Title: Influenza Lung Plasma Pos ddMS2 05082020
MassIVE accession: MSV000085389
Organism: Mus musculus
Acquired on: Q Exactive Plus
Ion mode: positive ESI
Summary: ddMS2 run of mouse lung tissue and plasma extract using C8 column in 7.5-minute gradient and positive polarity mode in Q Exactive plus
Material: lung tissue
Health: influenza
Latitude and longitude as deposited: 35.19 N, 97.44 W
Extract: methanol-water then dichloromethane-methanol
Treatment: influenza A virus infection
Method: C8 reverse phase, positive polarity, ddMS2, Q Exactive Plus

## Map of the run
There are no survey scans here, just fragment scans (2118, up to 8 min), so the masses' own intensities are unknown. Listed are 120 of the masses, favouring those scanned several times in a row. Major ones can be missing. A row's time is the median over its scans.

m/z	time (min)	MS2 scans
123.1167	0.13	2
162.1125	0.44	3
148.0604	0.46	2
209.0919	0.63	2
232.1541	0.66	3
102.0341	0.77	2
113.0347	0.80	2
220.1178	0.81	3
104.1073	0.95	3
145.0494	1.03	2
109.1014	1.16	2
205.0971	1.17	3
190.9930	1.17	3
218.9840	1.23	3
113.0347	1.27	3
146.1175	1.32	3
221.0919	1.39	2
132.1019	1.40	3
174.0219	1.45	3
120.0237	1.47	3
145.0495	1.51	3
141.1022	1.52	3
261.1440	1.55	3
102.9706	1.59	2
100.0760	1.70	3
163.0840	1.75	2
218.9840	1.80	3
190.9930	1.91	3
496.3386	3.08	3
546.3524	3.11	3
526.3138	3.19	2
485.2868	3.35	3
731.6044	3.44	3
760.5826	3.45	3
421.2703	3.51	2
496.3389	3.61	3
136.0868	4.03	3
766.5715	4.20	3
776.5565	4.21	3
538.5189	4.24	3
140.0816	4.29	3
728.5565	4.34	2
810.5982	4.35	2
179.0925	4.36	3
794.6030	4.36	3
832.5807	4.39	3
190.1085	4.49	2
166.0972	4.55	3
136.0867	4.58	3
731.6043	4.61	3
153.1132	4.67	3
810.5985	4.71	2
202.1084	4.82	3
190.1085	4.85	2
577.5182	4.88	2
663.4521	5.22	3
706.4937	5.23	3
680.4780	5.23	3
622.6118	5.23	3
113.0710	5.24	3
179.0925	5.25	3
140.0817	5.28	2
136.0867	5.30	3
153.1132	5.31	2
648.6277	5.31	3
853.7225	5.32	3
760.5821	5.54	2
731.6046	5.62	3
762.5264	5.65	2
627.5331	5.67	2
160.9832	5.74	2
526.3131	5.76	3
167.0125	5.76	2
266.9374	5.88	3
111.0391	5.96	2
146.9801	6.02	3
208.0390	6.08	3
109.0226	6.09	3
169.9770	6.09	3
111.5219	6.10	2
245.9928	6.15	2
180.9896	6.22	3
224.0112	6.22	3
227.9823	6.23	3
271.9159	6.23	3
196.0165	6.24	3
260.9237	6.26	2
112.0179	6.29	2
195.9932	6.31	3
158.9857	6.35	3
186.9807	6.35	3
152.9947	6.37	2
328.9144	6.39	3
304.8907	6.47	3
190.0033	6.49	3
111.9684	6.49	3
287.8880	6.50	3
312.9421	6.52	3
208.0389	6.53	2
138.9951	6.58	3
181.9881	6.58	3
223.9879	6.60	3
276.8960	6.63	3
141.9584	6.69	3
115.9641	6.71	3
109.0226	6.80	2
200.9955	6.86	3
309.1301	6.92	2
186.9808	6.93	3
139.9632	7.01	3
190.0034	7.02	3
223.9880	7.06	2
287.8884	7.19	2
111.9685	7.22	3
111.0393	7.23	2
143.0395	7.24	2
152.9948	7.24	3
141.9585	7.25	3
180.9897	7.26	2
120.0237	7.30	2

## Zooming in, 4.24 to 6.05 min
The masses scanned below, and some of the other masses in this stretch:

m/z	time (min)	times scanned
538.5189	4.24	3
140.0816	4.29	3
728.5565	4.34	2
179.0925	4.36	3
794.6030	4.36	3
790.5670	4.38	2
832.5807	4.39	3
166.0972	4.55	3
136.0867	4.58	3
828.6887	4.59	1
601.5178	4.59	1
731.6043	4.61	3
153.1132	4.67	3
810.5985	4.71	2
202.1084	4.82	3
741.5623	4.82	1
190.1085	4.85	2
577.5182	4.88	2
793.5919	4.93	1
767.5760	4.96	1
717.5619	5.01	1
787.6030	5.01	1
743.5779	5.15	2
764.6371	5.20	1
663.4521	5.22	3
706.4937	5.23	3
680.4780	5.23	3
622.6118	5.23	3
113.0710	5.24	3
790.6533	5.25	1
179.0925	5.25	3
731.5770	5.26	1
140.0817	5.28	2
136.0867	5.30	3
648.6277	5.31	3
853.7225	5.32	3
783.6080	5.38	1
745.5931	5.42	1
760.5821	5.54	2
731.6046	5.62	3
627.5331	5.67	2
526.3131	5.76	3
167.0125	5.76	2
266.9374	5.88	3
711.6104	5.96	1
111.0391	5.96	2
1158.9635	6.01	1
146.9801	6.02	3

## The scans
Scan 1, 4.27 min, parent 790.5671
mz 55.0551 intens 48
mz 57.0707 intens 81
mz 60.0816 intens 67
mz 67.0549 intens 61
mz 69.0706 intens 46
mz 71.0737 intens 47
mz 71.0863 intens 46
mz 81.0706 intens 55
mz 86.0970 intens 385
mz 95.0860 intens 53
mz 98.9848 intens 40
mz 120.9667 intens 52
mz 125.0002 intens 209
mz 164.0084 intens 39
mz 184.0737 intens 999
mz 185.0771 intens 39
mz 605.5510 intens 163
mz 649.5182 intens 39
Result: Lipid PC O-38:7 (C46H80NO7P, [M+H]+); chains and positions are not fixed. Confidence 0.92.
Fragment ions:
605.5510 C39H73O4+
184.0737 C5H15NO4P+
125.0002 C2H6O4P+
98.9848 H4O4P+
95.0860 C7H11+
86.0970 C5H12N+
81.0706 C6H9+
71.0863 C5H11+
69.0706 C5H9+
67.0549 C5H7+
60.0816 C3H10N+
57.0707 C4H9+
55.0551 C4H7+

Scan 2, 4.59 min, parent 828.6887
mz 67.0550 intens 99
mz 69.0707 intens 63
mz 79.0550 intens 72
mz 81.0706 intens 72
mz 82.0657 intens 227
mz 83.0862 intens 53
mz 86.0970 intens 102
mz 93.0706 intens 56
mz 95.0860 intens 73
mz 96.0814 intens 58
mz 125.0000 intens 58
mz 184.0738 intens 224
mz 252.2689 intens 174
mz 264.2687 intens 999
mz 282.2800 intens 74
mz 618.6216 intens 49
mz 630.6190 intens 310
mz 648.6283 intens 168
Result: C48H94NO9+; most likely C48H93NO9 as [M+H]+. No structure assigned. Confidence 0.97. Likely class: Sphingolipids.
Fragment ions:
630.6190 C42H80NO2+
618.6216 C41H80NO2+
282.2800 C18H36NO+
264.2687 C18H34N+
252.2689 C17H34N+
96.0814 C6H10N+
95.0860 C7H11+
93.0706 C7H9+
86.0970 C5H12N+
83.0862 C6H11+
82.0657 C5H8N+
81.0706 C6H9+
79.0550 C6H7+
69.0707 C5H9+
67.0550 C5H7+

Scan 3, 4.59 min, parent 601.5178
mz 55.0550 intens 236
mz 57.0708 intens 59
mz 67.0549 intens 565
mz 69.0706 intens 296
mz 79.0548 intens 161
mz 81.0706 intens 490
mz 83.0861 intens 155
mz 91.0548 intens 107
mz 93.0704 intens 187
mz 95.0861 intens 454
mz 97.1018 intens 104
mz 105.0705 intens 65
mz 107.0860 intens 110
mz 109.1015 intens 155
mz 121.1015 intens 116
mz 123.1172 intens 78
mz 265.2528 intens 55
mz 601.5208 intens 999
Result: Composition C39H69O4+; not identified further. Confidence 0.99. Likely class: Glycerolipids.
Fragment ions:
601.5208 C39H69O4+ (precursor)
265.2528 C18H33O+
123.1172 C9H15+
121.1015 C9H13+
109.1015 C8H13+
107.0860 C8H11+
105.0705 C8H9+
97.1018 C7H13+
95.0861 C7H11+
93.0704 C7H9+
91.0548 C7H7+
83.0861 C6H11+
81.0706 C6H9+
79.0548 C6H7+
69.0706 C5H9+
67.0549 C5H7+
57.0708 C4H9+
55.0550 C4H7+

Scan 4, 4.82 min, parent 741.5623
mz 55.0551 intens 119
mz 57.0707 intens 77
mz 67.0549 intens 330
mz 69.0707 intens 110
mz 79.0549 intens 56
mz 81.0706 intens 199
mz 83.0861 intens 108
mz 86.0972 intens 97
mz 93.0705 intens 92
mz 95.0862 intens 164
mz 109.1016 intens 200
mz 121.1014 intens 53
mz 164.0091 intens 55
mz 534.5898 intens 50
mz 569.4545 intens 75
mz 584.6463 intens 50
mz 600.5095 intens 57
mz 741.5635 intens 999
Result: By mass alone: 121.1014 C9H13+, 109.1016 C8H13+, 95.0862 C7H11+, 93.0705 C7H9+, 86.0972 C5H12N+, 83.0861 C6H11+, 81.0706 C6H9+, 79.0549 C6H7+, 69.0707 C5H9+, 67.0549 C5H7+, 57.0707 C4H9+, 55.0551 C4H7+. Often a marker: 86.0972 (leucine or isoleucine immonium); isomers are possible. Tentative formulas, best first: C41H77N2O9+, score 0.15.

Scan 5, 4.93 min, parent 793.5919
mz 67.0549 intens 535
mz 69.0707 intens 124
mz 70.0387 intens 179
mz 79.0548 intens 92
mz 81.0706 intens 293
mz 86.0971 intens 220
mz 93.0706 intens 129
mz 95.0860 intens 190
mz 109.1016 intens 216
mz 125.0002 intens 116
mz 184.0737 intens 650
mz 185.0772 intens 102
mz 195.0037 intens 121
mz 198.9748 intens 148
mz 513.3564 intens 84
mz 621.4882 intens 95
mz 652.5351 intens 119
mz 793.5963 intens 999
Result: By mass alone: 109.1016 C8H13+, 95.0860 C7H11+, 93.0706 C7H9+, 86.0971 C5H12N+, 81.0706 C6H9+, 79.0548 C6H7+, 69.0707 C5H9+, 67.0549 C5H7+.

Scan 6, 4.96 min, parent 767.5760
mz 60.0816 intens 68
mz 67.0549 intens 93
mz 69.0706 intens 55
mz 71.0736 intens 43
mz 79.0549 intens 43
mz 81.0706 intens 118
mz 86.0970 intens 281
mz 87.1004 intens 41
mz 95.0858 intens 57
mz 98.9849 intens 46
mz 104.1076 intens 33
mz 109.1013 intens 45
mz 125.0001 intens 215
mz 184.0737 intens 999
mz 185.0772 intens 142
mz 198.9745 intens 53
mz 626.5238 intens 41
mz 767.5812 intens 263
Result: By mass alone: 95.0858 C7H11+, 86.0970 C5H12N+, 81.0706 C6H9+, 69.0706 C5H9+, 67.0549 C5H7+, 60.0816 C3H10N+.

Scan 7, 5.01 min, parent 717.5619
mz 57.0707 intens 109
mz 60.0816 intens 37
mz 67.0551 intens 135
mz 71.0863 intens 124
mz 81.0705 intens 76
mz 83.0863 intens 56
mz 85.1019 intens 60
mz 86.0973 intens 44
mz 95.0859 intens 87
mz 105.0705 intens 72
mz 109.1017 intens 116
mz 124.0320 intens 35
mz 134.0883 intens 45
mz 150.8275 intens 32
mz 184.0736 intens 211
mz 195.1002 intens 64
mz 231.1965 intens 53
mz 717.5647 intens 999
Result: By mass alone: 109.1017 C8H13+, 105.0705 C8H9+, 95.0859 C7H11+, 86.0973 C5H12N+, 85.1019 C6H13+, 83.0863 C6H11+, 81.0705 C6H9+, 71.0863 C5H11+, 67.0551 C5H7+, 60.0816 C3H10N+, 57.0707 C4H9+.

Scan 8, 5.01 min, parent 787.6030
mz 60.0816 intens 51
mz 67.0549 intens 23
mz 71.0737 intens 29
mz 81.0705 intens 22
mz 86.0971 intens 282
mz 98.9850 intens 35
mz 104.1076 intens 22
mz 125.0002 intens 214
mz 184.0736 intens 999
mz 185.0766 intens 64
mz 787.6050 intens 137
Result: Ion formula probably C44H85NO8P+. Confidence 0.87. Likely class: Glycerophospholipids. The selected precursor is its M+1 isotope peak.

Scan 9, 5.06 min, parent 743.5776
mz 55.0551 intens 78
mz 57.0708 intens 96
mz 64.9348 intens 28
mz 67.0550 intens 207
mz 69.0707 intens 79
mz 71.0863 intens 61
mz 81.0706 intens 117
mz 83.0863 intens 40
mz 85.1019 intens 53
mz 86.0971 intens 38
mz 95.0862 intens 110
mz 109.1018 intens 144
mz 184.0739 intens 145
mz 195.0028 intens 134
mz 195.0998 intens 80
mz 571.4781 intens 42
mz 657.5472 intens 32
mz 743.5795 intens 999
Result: By mass alone: 109.1018 C8H13+, 95.0862 C7H11+, 86.0971 C5H12N+, 85.1019 C6H13+, 83.0863 C6H11+, 81.0706 C6H9+, 71.0863 C5H11+, 69.0707 C5H9+, 67.0550 C5H7+, 57.0708 C4H9+, 55.0551 C4H7+.

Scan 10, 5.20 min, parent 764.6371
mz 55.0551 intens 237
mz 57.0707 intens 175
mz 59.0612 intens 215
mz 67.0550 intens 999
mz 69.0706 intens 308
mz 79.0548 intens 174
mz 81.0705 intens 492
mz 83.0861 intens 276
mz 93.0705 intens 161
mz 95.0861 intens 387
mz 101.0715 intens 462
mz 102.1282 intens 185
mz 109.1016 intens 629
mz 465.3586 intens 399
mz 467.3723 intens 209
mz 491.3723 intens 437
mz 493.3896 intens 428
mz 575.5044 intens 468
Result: Ion formula probably C46H86NO7+.
Fragment ions:
575.5044 C37H67O4+
493.3896 C30H53O5+
465.3586 C28H49O5+
109.1016 C8H13+
95.0861 C7H11+
93.0705 C7H9+
83.0861 C6H11+
81.0705 C6H9+
79.0548 C6H7+
69.0706 C5H9+
67.0550 C5H7+
57.0707 C4H9+
55.0551 C4H7+

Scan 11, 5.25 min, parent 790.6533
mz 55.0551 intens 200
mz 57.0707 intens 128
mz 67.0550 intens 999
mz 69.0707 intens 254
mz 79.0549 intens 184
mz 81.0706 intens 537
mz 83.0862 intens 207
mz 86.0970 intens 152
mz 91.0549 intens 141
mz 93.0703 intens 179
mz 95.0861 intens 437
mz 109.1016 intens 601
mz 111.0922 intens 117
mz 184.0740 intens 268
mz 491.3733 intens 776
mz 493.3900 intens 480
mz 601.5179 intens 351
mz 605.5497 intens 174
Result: By mass alone: 111.0922 C6H11N2+, 109.1016 C8H13+, 95.0861 C7H11+, 93.0703 C7H9+, 91.0549 C7H7+, 86.0970 C5H12N+, 83.0862 C6H11+, 81.0706 C6H9+, 79.0549 C6H7+, 69.0707 C5H9+, 67.0550 C5H7+, 57.0707 C4H9+, 55.0551 C4H7+.

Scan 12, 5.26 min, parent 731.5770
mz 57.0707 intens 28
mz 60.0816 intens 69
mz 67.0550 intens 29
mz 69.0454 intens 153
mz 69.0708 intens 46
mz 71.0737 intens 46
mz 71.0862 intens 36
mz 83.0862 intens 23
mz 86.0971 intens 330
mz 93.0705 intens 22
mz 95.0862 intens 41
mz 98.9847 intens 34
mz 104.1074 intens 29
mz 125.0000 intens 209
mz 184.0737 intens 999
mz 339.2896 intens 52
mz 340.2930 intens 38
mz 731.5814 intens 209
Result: By mass alone: 86.0971 C5H12N+, 69.0454 C3H5N2+, 60.0816 C3H10N+.

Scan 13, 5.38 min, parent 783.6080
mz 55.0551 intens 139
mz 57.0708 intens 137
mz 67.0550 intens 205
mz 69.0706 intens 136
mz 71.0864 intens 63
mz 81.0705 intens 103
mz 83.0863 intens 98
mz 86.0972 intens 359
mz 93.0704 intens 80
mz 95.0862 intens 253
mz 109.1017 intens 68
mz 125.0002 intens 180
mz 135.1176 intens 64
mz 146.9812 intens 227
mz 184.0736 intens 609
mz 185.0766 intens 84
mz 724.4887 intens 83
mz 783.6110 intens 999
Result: By mass alone: 135.1176 C10H15+, 109.1017 C8H13+, 95.0862 C7H11+, 93.0704 C7H9+, 86.0972 C5H12N+, 83.0863 C6H11+, 81.0705 C6H9+, 71.0864 C5H11+, 69.0706 C5H9+, 67.0550 C5H7+, 57.0708 C4H9+, 55.0551 C4H7+.

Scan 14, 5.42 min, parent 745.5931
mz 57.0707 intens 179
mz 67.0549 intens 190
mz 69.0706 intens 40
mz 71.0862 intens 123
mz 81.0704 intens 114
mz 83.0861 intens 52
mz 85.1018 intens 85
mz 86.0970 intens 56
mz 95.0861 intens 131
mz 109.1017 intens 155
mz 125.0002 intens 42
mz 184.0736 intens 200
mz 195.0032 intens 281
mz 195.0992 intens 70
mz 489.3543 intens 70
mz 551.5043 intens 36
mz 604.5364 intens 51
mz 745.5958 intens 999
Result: By mass alone: 109.1017 C8H13+, 95.0861 C7H11+, 86.0970 C5H12N+, 85.1018 C6H13+, 83.0861 C6H11+, 81.0704 C6H9+, 71.0862 C5H11+, 69.0706 C5H9+, 67.0549 C5H7+, 57.0707 C4H9+.

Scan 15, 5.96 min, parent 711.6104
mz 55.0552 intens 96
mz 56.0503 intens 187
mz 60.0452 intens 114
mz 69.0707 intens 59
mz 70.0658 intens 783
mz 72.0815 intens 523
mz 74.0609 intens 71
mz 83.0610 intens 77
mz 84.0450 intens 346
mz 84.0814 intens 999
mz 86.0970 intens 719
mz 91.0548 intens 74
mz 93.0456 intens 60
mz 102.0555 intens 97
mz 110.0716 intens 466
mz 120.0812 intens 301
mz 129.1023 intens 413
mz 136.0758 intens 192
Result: By mass alone: 120.0812 C8H10N+, 110.0716 C5H8N3+, 102.0555 C4H8NO2+, 93.0456 C5H5N2+, 91.0548 C7H7+, 86.0970 C5H12N+, 84.0814 C5H10N+, 84.0450 C4H6NO+, 83.0610 C4H7N2+, 74.0609 C3H8NO+, 72.0815 C4H10N+, 70.0658 C4H8N+, 69.0707 C5H9+, 60.0452 C2H6NO+, 56.0503 C3H6N+, 55.0552 C4H7+. Often a marker: 120.0812 (phenylalanine immonium), 110.0716 (histidine immonium), 86.0970 (leucine or isoleucine immonium); isomers are possible.

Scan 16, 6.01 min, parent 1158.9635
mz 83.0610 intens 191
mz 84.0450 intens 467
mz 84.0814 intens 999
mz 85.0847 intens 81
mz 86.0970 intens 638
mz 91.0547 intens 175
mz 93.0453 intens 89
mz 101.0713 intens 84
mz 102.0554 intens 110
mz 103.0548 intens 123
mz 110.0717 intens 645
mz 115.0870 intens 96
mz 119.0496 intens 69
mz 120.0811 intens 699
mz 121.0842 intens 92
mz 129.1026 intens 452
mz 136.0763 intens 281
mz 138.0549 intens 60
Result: By mass alone: 136.0763 C8H10NO+, 120.0811 C8H10N+, 115.0870 C5H11N2O+, 110.0717 C5H8N3+, 103.0548 C8H7+, 102.0554 C4H8NO2+, 101.0713 C4H9N2O+, 93.0453 C5H5N2+, 91.0547 C7H7+, 86.0970 C5H12N+, 84.0814 C5H10N+, 84.0450 C4H6NO+, 83.0610 C4H7N2+. Often a marker: 136.0763 (tyrosine immonium), 120.0811 (phenylalanine immonium), 110.0717 (histidine immonium); isomers are possible.

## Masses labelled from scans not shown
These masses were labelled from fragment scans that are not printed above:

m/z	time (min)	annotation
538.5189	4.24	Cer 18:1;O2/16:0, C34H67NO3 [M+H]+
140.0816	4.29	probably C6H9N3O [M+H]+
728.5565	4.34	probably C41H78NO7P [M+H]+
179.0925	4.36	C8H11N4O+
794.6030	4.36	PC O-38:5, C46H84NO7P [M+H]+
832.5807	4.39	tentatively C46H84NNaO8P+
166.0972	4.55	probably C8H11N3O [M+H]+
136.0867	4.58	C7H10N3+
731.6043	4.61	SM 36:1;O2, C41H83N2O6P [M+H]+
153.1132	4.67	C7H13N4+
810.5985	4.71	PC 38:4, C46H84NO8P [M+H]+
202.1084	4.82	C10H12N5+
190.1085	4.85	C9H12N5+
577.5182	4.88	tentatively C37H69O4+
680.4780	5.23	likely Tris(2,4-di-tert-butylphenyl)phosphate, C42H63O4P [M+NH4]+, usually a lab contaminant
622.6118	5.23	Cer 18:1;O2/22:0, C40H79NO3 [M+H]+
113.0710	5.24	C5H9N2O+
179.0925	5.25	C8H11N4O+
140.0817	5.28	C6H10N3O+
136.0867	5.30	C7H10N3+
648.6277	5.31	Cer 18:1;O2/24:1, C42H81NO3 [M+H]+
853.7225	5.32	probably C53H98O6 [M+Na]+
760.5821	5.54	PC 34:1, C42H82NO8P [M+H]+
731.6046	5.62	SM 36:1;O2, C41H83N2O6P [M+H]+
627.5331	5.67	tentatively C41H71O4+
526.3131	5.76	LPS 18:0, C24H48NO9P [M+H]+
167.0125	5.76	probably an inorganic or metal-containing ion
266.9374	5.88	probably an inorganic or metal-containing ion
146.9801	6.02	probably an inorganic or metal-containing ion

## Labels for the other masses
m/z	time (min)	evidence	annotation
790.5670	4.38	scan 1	PC O-38:7, C46H80NO7P [M+H]+
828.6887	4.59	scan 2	probably C48H93NO9 [M+H]+
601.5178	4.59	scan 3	C39H69O4+
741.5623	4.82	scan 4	unassigned
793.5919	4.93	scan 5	unassigned
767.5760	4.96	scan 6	unassigned
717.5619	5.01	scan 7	unassigned
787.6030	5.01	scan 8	perhaps an isotope peak of C44H85NO8P+
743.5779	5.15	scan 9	unassigned
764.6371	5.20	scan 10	tentatively C46H86NO7+
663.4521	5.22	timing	probably [M+H]+ of the molecule that gives 680.4780 (likely Tris(2,4-di-tert-butylphenyl)phosphate), usually a lab contaminant
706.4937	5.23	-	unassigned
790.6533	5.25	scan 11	unassigned
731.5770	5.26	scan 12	unassigned
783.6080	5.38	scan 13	unassigned
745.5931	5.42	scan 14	unassigned
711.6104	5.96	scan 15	unassigned
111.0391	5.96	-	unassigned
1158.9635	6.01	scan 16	unassigned

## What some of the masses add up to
- At 5.23 min, 2 masses probably come from one molecule, likely Tris(2,4-di-tert-butylphenyl)phosphate (C42H63O4P), usually a lab contaminant: 680.4780 [M+NH4]+ and 663.4521 [M+H]+.